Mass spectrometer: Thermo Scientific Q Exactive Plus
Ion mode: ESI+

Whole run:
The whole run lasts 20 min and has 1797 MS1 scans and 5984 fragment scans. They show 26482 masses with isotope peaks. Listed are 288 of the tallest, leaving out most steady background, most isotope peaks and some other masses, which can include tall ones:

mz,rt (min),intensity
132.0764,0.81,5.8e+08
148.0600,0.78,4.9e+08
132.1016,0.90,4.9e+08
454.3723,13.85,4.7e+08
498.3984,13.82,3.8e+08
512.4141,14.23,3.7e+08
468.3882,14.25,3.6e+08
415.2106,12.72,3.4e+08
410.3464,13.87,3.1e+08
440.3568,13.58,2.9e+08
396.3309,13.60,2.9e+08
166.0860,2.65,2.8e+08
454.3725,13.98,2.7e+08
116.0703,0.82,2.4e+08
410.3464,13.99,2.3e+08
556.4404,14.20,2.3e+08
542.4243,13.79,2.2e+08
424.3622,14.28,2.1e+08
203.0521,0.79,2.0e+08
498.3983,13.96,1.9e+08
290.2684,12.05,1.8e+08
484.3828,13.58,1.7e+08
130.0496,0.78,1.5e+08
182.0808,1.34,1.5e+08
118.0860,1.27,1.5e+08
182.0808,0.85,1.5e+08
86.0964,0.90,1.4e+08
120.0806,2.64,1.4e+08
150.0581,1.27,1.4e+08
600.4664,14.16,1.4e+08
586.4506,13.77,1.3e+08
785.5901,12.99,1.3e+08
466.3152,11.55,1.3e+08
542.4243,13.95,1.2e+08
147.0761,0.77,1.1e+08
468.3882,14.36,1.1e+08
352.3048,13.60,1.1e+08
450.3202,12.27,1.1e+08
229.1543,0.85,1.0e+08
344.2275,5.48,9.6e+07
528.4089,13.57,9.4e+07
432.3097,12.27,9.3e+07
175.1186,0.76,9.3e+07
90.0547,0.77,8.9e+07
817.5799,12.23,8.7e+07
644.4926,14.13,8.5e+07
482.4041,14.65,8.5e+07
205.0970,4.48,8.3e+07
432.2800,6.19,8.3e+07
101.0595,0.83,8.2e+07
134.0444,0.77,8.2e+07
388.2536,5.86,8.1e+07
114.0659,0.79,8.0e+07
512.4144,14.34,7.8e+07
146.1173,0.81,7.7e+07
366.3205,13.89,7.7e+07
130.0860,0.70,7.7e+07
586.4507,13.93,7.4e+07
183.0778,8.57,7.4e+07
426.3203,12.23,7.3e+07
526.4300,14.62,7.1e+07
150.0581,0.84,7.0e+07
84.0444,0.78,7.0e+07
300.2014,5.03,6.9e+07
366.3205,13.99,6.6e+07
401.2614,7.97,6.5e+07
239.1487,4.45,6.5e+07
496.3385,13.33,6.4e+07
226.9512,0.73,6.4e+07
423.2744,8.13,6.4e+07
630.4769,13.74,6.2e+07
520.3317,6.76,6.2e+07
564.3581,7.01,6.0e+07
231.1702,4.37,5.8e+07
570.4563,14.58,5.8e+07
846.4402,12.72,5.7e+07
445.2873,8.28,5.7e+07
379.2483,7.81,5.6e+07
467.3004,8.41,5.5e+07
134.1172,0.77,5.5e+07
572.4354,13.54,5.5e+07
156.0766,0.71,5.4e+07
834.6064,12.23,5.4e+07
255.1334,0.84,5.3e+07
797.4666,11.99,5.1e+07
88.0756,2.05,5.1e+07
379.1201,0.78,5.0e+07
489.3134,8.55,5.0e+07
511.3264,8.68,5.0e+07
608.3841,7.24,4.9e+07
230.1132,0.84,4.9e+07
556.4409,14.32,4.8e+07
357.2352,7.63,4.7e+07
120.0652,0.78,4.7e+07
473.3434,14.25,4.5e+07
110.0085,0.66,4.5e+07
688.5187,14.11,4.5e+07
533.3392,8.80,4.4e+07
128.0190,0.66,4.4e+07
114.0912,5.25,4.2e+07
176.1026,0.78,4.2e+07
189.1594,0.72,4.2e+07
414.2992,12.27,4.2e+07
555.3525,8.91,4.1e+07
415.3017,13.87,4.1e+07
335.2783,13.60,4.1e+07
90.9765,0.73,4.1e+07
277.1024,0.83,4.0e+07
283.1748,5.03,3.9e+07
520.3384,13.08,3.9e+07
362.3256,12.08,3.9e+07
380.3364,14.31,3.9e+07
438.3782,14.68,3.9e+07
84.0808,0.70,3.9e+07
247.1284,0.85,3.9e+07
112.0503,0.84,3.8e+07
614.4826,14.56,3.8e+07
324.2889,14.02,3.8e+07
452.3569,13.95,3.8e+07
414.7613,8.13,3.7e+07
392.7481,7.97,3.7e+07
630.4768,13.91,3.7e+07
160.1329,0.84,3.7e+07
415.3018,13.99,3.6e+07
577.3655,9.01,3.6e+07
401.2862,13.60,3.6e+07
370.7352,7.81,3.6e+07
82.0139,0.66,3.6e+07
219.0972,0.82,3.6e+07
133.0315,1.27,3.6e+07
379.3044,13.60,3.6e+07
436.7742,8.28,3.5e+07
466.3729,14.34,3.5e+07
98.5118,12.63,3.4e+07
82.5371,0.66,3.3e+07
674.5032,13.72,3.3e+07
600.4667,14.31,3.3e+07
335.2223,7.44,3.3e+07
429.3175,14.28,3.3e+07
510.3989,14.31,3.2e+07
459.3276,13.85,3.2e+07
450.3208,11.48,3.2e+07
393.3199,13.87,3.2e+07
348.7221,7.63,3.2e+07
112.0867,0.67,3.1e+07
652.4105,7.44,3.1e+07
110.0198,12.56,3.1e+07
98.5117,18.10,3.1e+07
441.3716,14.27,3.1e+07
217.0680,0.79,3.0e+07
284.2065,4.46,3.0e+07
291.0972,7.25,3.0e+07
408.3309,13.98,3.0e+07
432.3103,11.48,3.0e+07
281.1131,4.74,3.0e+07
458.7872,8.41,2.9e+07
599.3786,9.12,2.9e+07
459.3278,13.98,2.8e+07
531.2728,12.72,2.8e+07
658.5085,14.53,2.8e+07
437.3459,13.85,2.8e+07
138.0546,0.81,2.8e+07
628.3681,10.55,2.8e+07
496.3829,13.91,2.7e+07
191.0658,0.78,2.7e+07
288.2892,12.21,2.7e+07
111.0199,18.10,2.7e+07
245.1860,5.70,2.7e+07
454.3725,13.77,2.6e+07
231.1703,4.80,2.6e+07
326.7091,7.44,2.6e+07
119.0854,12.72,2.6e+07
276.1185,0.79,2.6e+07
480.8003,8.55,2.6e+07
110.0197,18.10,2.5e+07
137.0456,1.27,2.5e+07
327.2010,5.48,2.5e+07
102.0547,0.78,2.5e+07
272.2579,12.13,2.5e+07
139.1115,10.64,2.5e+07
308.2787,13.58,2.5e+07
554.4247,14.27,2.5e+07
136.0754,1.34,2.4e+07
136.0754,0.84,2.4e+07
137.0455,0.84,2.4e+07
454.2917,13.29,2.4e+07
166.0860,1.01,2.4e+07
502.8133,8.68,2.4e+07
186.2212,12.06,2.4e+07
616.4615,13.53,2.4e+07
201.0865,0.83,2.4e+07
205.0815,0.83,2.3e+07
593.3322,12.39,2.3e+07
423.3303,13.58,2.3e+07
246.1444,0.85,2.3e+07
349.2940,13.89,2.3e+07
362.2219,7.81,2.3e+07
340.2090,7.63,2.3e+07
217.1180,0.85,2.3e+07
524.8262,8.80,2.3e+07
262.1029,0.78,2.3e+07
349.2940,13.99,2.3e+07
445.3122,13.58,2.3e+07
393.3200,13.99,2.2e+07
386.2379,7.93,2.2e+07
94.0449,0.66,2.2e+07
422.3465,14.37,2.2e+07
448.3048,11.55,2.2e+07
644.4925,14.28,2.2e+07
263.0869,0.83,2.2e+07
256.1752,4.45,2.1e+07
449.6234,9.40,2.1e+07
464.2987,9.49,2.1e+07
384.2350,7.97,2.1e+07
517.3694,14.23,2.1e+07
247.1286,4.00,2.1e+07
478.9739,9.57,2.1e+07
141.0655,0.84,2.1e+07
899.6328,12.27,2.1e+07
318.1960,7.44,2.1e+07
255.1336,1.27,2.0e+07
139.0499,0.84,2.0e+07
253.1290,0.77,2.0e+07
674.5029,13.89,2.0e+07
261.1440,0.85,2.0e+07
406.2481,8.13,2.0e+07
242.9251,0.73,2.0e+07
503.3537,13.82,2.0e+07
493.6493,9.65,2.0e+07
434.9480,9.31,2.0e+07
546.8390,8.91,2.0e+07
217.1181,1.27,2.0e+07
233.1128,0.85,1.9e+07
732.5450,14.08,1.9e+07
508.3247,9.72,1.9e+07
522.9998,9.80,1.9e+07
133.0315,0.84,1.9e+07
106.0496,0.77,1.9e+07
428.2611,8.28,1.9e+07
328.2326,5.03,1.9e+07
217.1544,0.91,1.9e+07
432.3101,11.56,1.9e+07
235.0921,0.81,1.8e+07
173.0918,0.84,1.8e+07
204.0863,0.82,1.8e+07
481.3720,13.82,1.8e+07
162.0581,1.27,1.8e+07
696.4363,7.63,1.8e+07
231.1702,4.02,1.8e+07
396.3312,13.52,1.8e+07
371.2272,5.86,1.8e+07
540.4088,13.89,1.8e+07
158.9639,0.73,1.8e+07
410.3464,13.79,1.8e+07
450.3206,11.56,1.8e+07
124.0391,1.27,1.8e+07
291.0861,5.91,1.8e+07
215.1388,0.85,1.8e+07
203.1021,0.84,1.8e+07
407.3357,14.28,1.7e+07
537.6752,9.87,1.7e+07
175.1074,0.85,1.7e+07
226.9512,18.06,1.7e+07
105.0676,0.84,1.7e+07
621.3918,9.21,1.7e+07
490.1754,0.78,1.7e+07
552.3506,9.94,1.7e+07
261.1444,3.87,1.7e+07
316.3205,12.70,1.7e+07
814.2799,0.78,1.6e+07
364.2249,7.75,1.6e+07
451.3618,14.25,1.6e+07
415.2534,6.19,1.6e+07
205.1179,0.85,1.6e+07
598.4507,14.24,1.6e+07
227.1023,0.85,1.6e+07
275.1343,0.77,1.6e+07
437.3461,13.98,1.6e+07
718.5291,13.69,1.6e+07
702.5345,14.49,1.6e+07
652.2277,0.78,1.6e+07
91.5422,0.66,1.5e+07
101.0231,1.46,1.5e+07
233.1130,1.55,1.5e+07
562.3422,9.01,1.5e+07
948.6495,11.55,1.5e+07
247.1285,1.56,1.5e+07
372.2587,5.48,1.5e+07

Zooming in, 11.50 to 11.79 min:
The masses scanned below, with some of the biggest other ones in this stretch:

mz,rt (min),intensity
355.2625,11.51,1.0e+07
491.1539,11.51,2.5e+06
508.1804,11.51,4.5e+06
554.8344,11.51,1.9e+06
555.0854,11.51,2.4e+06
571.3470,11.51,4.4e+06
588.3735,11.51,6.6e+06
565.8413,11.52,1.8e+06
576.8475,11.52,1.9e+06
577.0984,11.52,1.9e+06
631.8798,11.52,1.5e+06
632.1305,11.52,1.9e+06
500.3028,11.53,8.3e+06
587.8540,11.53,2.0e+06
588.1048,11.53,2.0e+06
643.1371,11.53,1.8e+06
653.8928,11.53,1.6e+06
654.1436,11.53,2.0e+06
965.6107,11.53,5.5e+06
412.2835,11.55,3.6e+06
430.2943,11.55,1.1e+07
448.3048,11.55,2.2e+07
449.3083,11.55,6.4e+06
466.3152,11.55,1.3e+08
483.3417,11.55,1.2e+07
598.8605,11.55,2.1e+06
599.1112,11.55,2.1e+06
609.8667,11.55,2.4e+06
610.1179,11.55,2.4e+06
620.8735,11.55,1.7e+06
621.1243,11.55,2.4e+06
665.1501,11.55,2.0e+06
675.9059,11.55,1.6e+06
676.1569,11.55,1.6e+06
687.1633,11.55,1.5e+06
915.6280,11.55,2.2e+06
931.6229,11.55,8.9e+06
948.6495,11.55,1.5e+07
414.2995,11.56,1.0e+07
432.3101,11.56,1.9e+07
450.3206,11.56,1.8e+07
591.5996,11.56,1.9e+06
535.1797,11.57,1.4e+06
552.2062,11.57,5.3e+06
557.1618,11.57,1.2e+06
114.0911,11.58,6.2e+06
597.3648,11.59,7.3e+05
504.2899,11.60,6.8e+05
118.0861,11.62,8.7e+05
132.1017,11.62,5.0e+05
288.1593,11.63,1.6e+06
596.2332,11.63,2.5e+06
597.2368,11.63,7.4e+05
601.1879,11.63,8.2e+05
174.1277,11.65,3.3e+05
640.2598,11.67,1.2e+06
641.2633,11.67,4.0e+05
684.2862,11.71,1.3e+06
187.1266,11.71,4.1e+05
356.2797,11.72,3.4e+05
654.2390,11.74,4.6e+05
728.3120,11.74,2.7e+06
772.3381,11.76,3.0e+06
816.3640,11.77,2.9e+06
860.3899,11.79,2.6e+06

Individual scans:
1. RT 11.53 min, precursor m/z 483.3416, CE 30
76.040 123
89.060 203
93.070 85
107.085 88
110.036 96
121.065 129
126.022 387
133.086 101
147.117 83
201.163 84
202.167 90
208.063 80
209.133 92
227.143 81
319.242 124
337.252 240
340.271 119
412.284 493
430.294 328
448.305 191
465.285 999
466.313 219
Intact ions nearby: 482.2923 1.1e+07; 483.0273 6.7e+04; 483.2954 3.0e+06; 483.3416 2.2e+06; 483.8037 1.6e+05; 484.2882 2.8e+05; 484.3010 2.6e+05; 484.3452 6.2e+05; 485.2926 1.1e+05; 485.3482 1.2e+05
Composition C26H47N2O6+; not identified further. Class: Steroids and steroid derivatives. The spectrum may be mixed.
Annotated peaks:
  448.305 = C26H42NO5+ (loss of H2O + NH3)
  430.294 = C26H40NO4+ (loss of 2 H2O + NH3)
  412.284 = C26H38NO3+
  337.252 = C24H33O+
  319.242 = C24H31+
  227.143 = C16H19O+
  209.133 = C16H17+
  201.163 = C15H21+
  147.117 = C11H15+
  121.065 = C8H9O+
  107.085 = C8H11+
  93.070 = C7H9+
  76.040 = C2H6NO2+

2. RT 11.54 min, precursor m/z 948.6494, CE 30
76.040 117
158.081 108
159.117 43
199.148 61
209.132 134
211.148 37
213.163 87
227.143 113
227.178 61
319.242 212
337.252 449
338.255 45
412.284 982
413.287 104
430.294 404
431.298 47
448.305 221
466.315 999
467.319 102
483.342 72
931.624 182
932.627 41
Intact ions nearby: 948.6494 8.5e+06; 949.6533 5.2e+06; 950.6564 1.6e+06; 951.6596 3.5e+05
Tentatively glycocholic acid, CC(CCC(=O)NCC(=O)O)C1CCC2C3C(O)CC4CC(O)CCC4(C)C3CC(O)C12C (C26H43NO6, [2M+NH4]+). Another ion of the same compound would help confirm this.
Annotated peaks:
  931.624 = C52H87N2O12+ (loss of NH3)
  483.342 = C26H47N2O6+
  466.315 = C26H44NO6+
  448.305 = C26H42NO5+
  430.294 = C26H40NO4+
  412.284 = C26H38NO3+
  337.252 = C24H33O+
  319.242 = C24H31+
  227.178 = C17H23+
  227.143 = C16H19O+
  213.163 = C16H21+
  209.132 = C16H17+
  199.148 = C15H19+
  159.117 = C12H15+
  158.081 = C7H12NO3+
  76.040 = C2H6NO2+

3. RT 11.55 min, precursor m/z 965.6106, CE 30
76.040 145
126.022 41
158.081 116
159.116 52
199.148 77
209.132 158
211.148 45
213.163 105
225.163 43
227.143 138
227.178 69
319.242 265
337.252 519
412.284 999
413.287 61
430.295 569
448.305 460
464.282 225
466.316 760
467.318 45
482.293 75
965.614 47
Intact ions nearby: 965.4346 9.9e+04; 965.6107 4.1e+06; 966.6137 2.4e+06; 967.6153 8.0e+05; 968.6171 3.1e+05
Fragments with one fitting formula: 159.116 C12H15+, 158.081 C7H12NO3+, 76.040 C2H6NO2+. No confident formula. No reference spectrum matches.

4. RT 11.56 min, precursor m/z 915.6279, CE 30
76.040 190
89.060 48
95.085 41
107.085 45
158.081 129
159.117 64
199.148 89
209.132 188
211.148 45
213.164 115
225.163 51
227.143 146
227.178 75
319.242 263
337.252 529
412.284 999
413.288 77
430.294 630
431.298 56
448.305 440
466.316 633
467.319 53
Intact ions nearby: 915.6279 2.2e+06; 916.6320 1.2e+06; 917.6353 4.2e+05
Fragments with one fitting formula: 159.117 C12H15+, 158.081 C7H12NO3+, 76.040 C2H6NO2+. No confident formula. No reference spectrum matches.

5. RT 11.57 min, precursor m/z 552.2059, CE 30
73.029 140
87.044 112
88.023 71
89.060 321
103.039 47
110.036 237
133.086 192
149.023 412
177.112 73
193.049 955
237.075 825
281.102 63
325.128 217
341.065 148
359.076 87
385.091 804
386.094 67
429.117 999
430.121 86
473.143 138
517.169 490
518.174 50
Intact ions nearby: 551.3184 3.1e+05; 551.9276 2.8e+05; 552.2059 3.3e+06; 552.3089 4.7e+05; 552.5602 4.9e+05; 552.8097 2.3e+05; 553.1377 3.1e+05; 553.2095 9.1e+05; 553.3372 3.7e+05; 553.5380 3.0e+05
Ion C26H34NO12+, likely [M+NH4]+ of C26H30O12; structure open.
Annotated peaks:
  517.169 = C26H29O11+ (loss of H2O + NH3)
  473.143 = C24H25O10+
  359.076 = C18H15O8+
  325.128 = C16H21O7+
  281.102 = C14H17O6+
  237.075 = C12H13O5+
  193.049 = C10H9O4+
  177.112 = C8H17O4+
  149.023 = C8H5O3+
  110.036 = C6H6O2+•
  103.039 = C4H7O3+
  89.060 = C4H9O2+
  87.044 = C4H7O2+
  73.029 = C3H5O2+

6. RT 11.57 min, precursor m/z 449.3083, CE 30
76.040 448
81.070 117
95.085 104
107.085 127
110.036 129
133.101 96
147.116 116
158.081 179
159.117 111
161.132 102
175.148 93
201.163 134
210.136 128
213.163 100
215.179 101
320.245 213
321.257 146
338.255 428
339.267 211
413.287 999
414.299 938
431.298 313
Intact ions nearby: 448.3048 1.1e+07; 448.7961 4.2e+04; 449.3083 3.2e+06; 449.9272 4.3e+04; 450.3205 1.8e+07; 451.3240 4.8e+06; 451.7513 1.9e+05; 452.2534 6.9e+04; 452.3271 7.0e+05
Composition C26H42NO5+; not identified further. The selected precursor is its M+1 isotope peak.

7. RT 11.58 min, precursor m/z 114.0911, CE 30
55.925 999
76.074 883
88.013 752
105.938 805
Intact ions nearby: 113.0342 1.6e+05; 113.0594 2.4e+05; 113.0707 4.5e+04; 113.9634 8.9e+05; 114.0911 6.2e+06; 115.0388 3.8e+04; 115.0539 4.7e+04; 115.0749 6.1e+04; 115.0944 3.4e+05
Composition C6H12NO+; not identified further. Much of the strong signal is not assigned to this ion.

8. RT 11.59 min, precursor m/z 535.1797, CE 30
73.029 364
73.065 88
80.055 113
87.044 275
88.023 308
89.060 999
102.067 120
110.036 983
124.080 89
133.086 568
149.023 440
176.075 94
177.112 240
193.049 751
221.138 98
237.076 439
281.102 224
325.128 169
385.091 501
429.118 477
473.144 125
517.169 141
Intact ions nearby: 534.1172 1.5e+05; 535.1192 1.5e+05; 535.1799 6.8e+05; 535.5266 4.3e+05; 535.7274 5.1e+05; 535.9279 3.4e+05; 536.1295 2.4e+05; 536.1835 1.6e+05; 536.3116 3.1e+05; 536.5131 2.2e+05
Appears at about the same time as scan 5, and the two masses fit one molecule, C26H30O12, as [M+NH4]+ there and [M+H]+ here. The ion is then C26H31O12+.
Annotated peaks:
  517.169 = C26H29O11+ (loss of H2O)
  473.144 = C24H25O10+ (loss of C2H6O2)
  429.118 = C22H21O9+
  385.091 = C20H17O8+
  325.128 = C16H21O7+
  281.102 = C14H17O6+
  237.076 = C12H13O5+
  221.138 = C10H21O5+
  193.049 = C10H9O4+
  177.112 = C8H17O4+
  149.023 = C8H5O3+
  110.036 = C6H6O2+•
  89.060 = C4H9O2+
  87.044 = C4H7O2+
  73.065 = C4H9O+
  73.029 = C3H5O2+
Ranked candidates for C26H30O12 [M+H]+:
  O=C(O)c1ccccc1C(=O)OCCOCCOCCOCCOCCOC(=O)c1ccccc1C(=O)O 16%
  not listed 84%

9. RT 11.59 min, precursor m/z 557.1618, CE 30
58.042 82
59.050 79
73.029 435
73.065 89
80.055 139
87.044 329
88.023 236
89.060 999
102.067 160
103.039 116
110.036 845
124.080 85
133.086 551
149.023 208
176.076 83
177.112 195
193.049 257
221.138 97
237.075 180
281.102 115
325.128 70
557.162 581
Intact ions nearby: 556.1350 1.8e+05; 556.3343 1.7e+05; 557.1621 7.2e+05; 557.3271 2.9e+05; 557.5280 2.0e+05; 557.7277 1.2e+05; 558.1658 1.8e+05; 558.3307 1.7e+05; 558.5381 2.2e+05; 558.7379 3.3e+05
Appears at about the same time as scan 5, and together they fit one molecule, C26H30O12, as [M+NH4]+ there and [M+Na]+ here. The ion is then C26H30NaO12+.
Annotated peaks:
  557.162 = C26H30NaO12+ precursor
  325.128 = C16H21O7+
  281.102 = C14H17O6+
  237.075 = C12H13O5+
  221.138 = C10H21O5+
  193.049 = C10H9O4+
  177.112 = C8H17O4+
  149.023 = C8H5O3+
  110.036 = C6H6O2+•
  103.039 = C4H7O3+
  89.060 = C4H9O2+
  87.044 = C4H7O2+
  73.065 = C4H9O+
  73.029 = C3H5O2+
  59.050 = C3H7O+

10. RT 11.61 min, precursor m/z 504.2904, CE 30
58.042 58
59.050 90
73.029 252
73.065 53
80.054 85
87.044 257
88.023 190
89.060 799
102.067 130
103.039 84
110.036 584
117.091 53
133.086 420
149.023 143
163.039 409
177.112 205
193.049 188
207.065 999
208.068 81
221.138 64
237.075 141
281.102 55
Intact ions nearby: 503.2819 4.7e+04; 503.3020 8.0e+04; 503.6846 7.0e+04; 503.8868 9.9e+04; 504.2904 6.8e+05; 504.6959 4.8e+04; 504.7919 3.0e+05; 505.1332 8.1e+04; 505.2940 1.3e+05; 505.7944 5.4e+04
Fragments with one fitting formula: 117.091 C6H13O2+, 103.039 C4H7O3+, 89.060 C4H9O2+, 87.044 C4H7O2+, 73.065 C4H9O+, 73.029 C3H5O2+, 59.050 C3H7O+. Often a marker: 89.060 (polyethylene glycol unit); isomers are possible. No confident formula. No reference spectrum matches. The spectrum may be mixed.

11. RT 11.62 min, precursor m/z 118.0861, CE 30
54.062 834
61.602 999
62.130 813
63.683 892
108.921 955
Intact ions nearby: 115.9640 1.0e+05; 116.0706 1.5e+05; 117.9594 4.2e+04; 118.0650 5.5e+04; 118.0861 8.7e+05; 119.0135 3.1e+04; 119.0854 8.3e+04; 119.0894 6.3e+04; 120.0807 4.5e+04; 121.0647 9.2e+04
Tentative composition C5H12NO2+. This scan alone may not settle the call. Much of the strong signal is not assigned to this ion.

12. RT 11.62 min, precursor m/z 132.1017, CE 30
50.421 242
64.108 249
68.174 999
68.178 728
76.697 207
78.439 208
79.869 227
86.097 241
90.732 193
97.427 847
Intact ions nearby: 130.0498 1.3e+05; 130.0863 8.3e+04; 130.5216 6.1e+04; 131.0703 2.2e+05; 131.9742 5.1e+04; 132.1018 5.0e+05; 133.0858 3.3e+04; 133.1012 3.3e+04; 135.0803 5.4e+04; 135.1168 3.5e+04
Composition C6H14NO2+; not identified further. This scan alone may not settle the call. Much of the strong signal is not assigned to this ion.

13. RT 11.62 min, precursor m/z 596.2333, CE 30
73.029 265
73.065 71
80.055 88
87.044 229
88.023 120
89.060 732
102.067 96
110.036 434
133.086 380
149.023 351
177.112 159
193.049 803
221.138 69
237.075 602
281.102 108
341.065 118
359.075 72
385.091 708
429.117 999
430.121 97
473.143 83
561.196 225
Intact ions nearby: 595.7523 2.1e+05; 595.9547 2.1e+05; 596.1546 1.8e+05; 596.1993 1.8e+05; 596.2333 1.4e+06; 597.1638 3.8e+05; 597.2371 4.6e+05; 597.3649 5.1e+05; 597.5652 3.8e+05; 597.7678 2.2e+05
Tentative composition C28H38NO13+. The spectrum may be mixed.
Annotated peaks:
  561.196 = C28H33O12+ (loss of H2O + NH3)
  359.075 = C18H15O8+
  281.102 = C14H17O6+
  237.075 = C12H13O5+
  221.138 = C10H21O5+
  193.049 = C10H9O4+
  177.112 = C8H17O4+
  149.023 = C8H5O3+
  110.036 = C6H6O2+•
  89.060 = C4H9O2+
  87.044 = C4H7O2+
  73.065 = C4H9O+
  73.029 = C3H5O2+

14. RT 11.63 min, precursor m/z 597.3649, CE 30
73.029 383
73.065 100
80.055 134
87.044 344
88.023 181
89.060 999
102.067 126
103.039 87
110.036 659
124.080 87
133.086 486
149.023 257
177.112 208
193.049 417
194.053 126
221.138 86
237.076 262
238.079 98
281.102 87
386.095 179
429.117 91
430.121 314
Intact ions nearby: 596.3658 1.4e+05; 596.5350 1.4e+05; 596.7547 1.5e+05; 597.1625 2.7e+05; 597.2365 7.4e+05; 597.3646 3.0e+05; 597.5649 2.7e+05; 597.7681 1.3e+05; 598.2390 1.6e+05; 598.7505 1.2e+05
Fragments with one fitting formula: 103.039 C4H7O3+, 89.060 C4H9O2+, 87.044 C4H7O2+, 73.065 C4H9O+, 73.029 C3H5O2+. Often a marker: 89.060 (polyethylene glycol unit); isomers are possible. No confident formula. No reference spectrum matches. The spectrum may be mixed.

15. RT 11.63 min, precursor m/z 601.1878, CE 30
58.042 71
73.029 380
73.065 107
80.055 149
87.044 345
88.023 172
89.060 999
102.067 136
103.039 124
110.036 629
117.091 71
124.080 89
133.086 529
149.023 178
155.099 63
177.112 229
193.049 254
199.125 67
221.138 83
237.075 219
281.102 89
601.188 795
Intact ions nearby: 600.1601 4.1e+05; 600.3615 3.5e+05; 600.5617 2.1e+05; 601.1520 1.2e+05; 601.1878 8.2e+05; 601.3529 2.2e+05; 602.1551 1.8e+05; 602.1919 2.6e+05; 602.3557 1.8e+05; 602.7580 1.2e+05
Tentative composition C28H34NaO13+. Another ion of the same compound would help confirm this. The spectrum may be mixed.
Annotated peaks:
  601.188 = C28H34NaO13+ precursor
  281.102 = C14H17O6+
  237.075 = C12H13O5+
  221.138 = C10H21O5+
  193.049 = C10H9O4+
  177.112 = C8H17O4+
  149.023 = C8H5O3+
  117.091 = C6H13O2+
  110.036 = C6H6O2+•
  103.039 = C4H7O3+
  89.060 = C4H9O2+
  87.044 = C4H7O2+
  73.065 = C4H9O+
  73.029 = C3H5O2+

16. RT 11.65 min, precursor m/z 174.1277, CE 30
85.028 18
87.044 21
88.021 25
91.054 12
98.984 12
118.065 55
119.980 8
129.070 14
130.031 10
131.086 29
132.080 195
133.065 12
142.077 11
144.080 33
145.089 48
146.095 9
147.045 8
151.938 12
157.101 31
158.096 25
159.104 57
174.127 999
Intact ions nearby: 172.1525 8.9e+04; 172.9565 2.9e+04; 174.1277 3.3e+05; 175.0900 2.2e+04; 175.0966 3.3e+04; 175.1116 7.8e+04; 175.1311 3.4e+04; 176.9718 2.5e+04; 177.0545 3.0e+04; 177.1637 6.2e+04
Tentatively 2,2,4-Trimethyl-1,2-dihydroquinoline, CC1=CC(C)(C)Nc2ccccc21 or a related isomer (C12H15N, [M+H]+). Class: Quinolines and derivatives.
Annotated peaks:
  174.127 = C12H16N+ precursor
  159.104 = C11H13N+•
  158.096 = C11H12N+ (loss of CH4)
  157.101 = C12H13+ (loss of NH3)
  145.089 = C10H11N+•
  144.080 = C10H10N+ (loss of C2H6)
  132.080 = C9H10N+ (loss of C3H6)
  131.086 = C10H11+ (loss of C2H5N)
  129.070 = C10H9+ (loss of C2H7N)
  118.065 = C8H8N+ (loss of C4H8)
  91.054 = C7H7+ (loss of C5H9N)
Ranked candidates for C12H15N [M+H]+:
  2,2,4-Trimethyl-1,2-dihydroquinoline, CC1=CC(C)(C)Nc2ccccc21 41%
  not listed 59%

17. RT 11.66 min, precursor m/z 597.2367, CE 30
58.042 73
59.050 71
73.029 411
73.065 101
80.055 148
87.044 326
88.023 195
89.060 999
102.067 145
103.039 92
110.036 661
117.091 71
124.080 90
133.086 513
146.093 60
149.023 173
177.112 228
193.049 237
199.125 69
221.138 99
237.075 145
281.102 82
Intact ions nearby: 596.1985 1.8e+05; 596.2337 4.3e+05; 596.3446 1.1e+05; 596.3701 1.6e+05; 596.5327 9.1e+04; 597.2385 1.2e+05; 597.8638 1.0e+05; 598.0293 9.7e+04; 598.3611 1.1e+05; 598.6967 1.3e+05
Fragments with one fitting formula: 117.091 C6H13O2+, 103.039 C4H7O3+, 89.060 C4H9O2+, 87.044 C4H7O2+, 73.065 C4H9O+, 73.029 C3H5O2+, 59.050 C3H7O+. Often a marker: 89.060 (polyethylene glycol unit); isomers are possible. Formula candidates: C25H41O16+, score 0.43. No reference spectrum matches. The spectrum may be mixed.

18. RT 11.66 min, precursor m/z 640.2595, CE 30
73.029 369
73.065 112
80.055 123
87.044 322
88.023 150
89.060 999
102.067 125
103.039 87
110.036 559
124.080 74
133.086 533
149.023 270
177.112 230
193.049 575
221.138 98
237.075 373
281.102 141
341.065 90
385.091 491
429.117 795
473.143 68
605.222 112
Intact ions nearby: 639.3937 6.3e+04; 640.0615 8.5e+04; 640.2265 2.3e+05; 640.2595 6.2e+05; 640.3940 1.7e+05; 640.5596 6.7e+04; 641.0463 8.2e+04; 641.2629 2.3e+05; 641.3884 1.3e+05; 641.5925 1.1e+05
Tentative composition C30H42NO14+. The call may need more than this one scan. The spectrum may be mixed.
Annotated peaks:
  605.222 = C30H37O13+ (loss of H2O + NH3)
  341.065 = C18H13O7+
  281.102 = C14H17O6+
  237.075 = C12H13O5+
  221.138 = C10H21O5+
  193.049 = C10H9O4+
  177.112 = C8H17O4+
  149.023 = C8H5O3+
  110.036 = C6H6O2+•
  103.039 = C4H7O3+
  89.060 = C4H9O2+
  87.044 = C4H7O2+
  73.065 = C4H9O+
  73.029 = C3H5O2+

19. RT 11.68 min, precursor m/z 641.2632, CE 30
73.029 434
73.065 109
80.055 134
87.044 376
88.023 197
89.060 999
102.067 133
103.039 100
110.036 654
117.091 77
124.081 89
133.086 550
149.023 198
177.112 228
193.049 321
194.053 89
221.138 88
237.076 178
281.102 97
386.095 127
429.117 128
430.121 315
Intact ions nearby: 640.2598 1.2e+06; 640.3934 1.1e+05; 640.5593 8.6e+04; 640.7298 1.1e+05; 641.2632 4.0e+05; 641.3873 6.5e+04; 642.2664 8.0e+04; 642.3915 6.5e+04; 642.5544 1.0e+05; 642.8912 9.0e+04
Fragments with one fitting formula: 117.091 C6H13O2+, 103.039 C4H7O3+, 89.060 C4H9O2+, 87.044 C4H7O2+, 73.065 C4H9O+, 73.029 C3H5O2+. Often a marker: 89.060 (polyethylene glycol unit); isomers are possible. No confident formula. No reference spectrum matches. The spectrum may be mixed.

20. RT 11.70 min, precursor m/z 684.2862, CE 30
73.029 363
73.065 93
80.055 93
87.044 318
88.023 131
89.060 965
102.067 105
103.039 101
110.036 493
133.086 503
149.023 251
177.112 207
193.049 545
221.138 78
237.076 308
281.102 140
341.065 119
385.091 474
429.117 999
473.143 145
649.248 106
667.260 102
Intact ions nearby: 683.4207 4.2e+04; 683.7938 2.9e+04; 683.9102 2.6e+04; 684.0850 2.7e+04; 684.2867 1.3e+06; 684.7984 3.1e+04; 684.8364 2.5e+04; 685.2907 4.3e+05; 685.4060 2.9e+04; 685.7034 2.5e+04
Tentative composition C32H46NO15+.
Annotated peaks:
  667.260 = C32H43O15+ (loss of NH3)
  649.248 = C32H41O14+ (loss of H2O + NH3)
  341.065 = C18H13O7+
  281.102 = C14H17O6+
  237.076 = C12H13O5+
  221.138 = C10H21O5+
  193.049 = C10H9O4+
  177.112 = C8H17O4+
  149.023 = C8H5O3+
  110.036 = C6H6O2+•
  103.039 = C4H7O3+
  89.060 = C4H9O2+
  87.044 = C4H7O2+
  73.065 = C4H9O+
  73.029 = C3H5O2+

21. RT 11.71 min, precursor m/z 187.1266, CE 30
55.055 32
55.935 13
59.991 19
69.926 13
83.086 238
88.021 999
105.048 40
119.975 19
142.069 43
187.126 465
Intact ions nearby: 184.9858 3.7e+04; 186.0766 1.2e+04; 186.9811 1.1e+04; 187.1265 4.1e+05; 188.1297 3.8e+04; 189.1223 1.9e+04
[M+H]+ of C9H18N2S, probably 3-cyclohexyl-1,1-dimethylthiourea, CN(C)C(=S)NC1CCCCC1.
Annotated peaks:
  187.126 = C9H19N2S+ precursor
  142.069 = C7H12NS+ (loss of C2H7N)
  88.021 = C3H6NS+ (loss of C6H13N)
  83.086 = C6H11+ (*C1CCCCC1)
Ranked candidates for C9H18N2S [M+H]+:
  3-cyclohexyl-1,1-dimethylthiourea, CN(C)C(=S)NC1CCCCC1 75%
  not listed 25%

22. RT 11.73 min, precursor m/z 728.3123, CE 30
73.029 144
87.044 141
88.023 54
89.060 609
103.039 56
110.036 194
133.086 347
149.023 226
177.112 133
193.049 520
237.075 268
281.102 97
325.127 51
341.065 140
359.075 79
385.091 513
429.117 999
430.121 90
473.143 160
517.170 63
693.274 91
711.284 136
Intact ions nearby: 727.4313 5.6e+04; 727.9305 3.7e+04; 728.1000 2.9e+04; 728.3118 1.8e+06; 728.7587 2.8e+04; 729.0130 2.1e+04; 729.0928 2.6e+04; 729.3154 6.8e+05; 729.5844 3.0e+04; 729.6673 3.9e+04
Ion C34H50NO16+, likely [M+NH4]+ of C34H46O16; structure open.
Annotated peaks:
  711.284 = C34H47O16+ (loss of NH3)
  693.274 = C34H45O15+ (loss of H2O + NH3)
  385.091 = C20H17O8+
  359.075 = C18H15O8+
  341.065 = C18H13O7+
  325.127 = C16H21O7+
  281.102 = C14H17O6+
  237.075 = C12H13O5+
  193.049 = C10H9O4+
  177.112 = C8H17O4+
  149.023 = C8H5O3+
  110.036 = C6H6O2+•
  103.039 = C4H7O3+
  89.060 = C4H9O2+
  87.044 = C4H7O2+
  73.029 = C3H5O2+
Ranked candidates for C34H46O16 [M+NH4]+:
  O=C(OCCOCCOCCOCCO)c1ccc(C(=O)OCCOC(=O)c2ccc(C(=O)OCCOCCOCCOCCO)cc2)cc1 (in silico) 12%
  O=C(OCCOCCOCCOCCO)c1cccc(C(=O)OCCOC(=O)c2cccc(C(=O)OCCOCCOCCOCCO)c2)c1 (in silico) 3%
  not listed 85%

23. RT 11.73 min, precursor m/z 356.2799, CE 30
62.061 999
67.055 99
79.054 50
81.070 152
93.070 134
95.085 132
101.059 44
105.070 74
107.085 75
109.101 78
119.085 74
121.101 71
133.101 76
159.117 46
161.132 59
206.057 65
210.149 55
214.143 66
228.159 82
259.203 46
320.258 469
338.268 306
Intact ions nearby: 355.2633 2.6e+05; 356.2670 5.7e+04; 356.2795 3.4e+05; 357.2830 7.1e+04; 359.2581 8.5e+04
A weak lead: NAE 18:2;O2, C20H37NO4, [M+H]+.
Annotated peaks:
  338.268 = C20H36NO3+ (loss of H2O)
  320.258 = C20H34NO2+ (loss of 2 H2O)
  228.159 = C12H22NO3+
  214.143 = C11H20NO3+
  210.149 = C12H20NO2+
  161.132 = C12H17+
  159.117 = C12H15+
  121.101 = C9H13+
  119.085 = C9H11+
  109.101 = C8H13+
  107.085 = C8H11+
  105.070 = C8H9+
  101.059 = C5H9O2+
  95.085 = C7H11+
  93.070 = C7H9+
  81.070 = C6H9+
  79.054 = C6H7+
  67.055 = C5H7+
  62.061 = C2H8NO+

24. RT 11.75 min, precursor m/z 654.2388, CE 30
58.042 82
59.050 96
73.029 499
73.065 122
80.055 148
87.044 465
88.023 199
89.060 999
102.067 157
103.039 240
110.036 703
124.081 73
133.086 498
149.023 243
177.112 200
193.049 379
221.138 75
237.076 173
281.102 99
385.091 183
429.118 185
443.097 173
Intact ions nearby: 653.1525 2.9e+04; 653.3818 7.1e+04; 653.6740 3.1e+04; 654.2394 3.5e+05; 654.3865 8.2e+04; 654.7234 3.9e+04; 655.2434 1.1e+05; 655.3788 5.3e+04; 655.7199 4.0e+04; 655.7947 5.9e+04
Formula candidates: C30H40NO15+, score 0.68. Top candidate: [M+NH4]+ of C30H36O15. Assuming C30H40NO15+: assigned ions: 429.118 C22H21O9+, 385.091 C20H17O8+, 281.102 C14H17O6+, 237.076 C12H13O5+, 221.138 C10H21O5+, 193.049 C10H9O4+, 177.112 C8H17O4+, 149.023 C8H5O3+, 103.039 C4H7O3+, 89.060 C4H9O2+, 87.044 C4H7O2+, 73.065 C4H9O+, 73.029 C3H5O2+, 59.050 C3H7O+. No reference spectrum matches. The spectrum may be mixed.

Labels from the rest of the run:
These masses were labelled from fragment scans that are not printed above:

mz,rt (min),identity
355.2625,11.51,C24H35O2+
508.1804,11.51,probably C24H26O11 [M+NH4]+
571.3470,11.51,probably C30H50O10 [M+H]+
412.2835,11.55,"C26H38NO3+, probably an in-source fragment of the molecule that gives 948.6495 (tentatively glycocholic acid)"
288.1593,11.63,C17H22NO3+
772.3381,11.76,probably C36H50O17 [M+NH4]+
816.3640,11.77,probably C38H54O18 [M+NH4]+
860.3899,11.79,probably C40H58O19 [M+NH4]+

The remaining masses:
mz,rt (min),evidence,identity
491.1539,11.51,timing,probably [M+H]+ of the molecule that gives 508.1804 (C24H26O11)
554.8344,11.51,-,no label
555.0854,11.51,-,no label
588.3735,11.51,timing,probably [M+NH4]+ of the molecule that gives 571.3470 (C30H50O10)
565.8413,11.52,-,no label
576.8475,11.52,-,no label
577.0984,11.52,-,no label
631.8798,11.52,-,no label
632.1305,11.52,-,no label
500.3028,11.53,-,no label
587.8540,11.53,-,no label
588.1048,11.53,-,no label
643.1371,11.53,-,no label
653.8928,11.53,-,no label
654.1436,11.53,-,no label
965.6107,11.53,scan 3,no label
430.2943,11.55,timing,probably [M+H-2H2O]+ of the molecule that gives 948.6495 (tentatively glycocholic acid)
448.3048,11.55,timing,probably [M+H-H2O]+ of the molecule that gives 948.6495 (tentatively glycocholic acid)
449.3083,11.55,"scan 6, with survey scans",probably an isotope peak of 448.3048
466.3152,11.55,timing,probably [M+H]+ of the molecule that gives 948.6495 (tentatively glycocholic acid)
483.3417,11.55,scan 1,C26H47N2O6+ (the spectrum may be mixed)
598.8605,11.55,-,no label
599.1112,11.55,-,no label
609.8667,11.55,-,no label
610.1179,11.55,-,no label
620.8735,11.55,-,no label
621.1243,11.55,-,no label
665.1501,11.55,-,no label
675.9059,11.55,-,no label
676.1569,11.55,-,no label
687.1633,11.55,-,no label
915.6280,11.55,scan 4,no label
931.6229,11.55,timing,probably [2M+H]+ of the molecule that gives 948.6495 (tentatively glycocholic acid)
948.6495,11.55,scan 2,"tentatively glycocholic acid, C26H43NO6 [2M+NH4]+"
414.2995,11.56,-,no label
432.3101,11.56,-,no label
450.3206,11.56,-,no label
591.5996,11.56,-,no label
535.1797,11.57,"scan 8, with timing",probably [M+H]+ of the molecule that gives 552.2062 (C26H30O12)
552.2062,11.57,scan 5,probably C26H30O12 [M+NH4]+
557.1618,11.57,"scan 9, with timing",probably [M+Na]+ of the molecule that gives 552.2062 (C26H30O12)
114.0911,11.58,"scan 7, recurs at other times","probably C6H12NO+ (the spectrum may be mixed) (perhaps background, or a peak's tail)"
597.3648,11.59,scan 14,no label
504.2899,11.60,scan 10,no label
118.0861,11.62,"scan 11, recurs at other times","tentatively C5H12NO2+ (the spectrum may be mixed) (perhaps background, or a peak's tail)"
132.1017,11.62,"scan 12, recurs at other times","probably C6H14NO2+ (the spectrum may be mixed) (perhaps background, or a peak's tail)"
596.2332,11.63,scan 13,tentatively C28H38NO13+ (the spectrum may be mixed)
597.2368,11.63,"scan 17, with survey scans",probably an isotope peak of 596.2332
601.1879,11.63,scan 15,tentatively C28H34NaO13+ (the spectrum may be mixed)
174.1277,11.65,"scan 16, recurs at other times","tentatively 2,2,4-Trimethyl-1,2-dihydroquinoline or an isomer, C12H15N [M+H]+, usually a lab contaminant (perhaps background, or a peak's tail)"
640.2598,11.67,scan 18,tentatively C30H42NO14+ (the spectrum may be mixed)
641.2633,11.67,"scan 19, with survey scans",probably an isotope peak of 640.2598
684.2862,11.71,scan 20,tentatively C32H46NO15+
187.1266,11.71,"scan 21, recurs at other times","likely 3-cyclohexyl-1,1-dimethylthiourea, C9H18N2S [M+H]+ (perhaps background, or a peak's tail)"
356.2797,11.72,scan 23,"tentatively NAE 18:2;O2, C20H37NO4 [M+H]+"
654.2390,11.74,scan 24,no label
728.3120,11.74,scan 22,probably C34H46O16 [M+NH4]+

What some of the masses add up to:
- At 11.51 min, 2 masses probably come from one molecule, C24H26O11: 508.1804 [M+NH4]+ and 491.1539 [M+H]+.
- At 11.51 min, 2 masses probably come from one molecule, C30H50O10: 571.3470 [M+H]+ and 588.3735 [M+NH4]+.
- At 11.55 min, 6 masses probably come from one molecule, tentatively glycocholic acid (C26H43NO6): 948.6495 [2M+NH4]+, 466.3152 [M+H]+, 448.3048 [M+H-H2O]+, 430.2943 [M+H-2H2O]+, 931.6229 [2M+H]+ and 412.2835 fragment.
- At 11.57 min, 3 masses probably come from one molecule, C26H30O12: 552.2062 [M+NH4]+, 535.1797 [M+H]+ and 557.1618 [M+Na]+.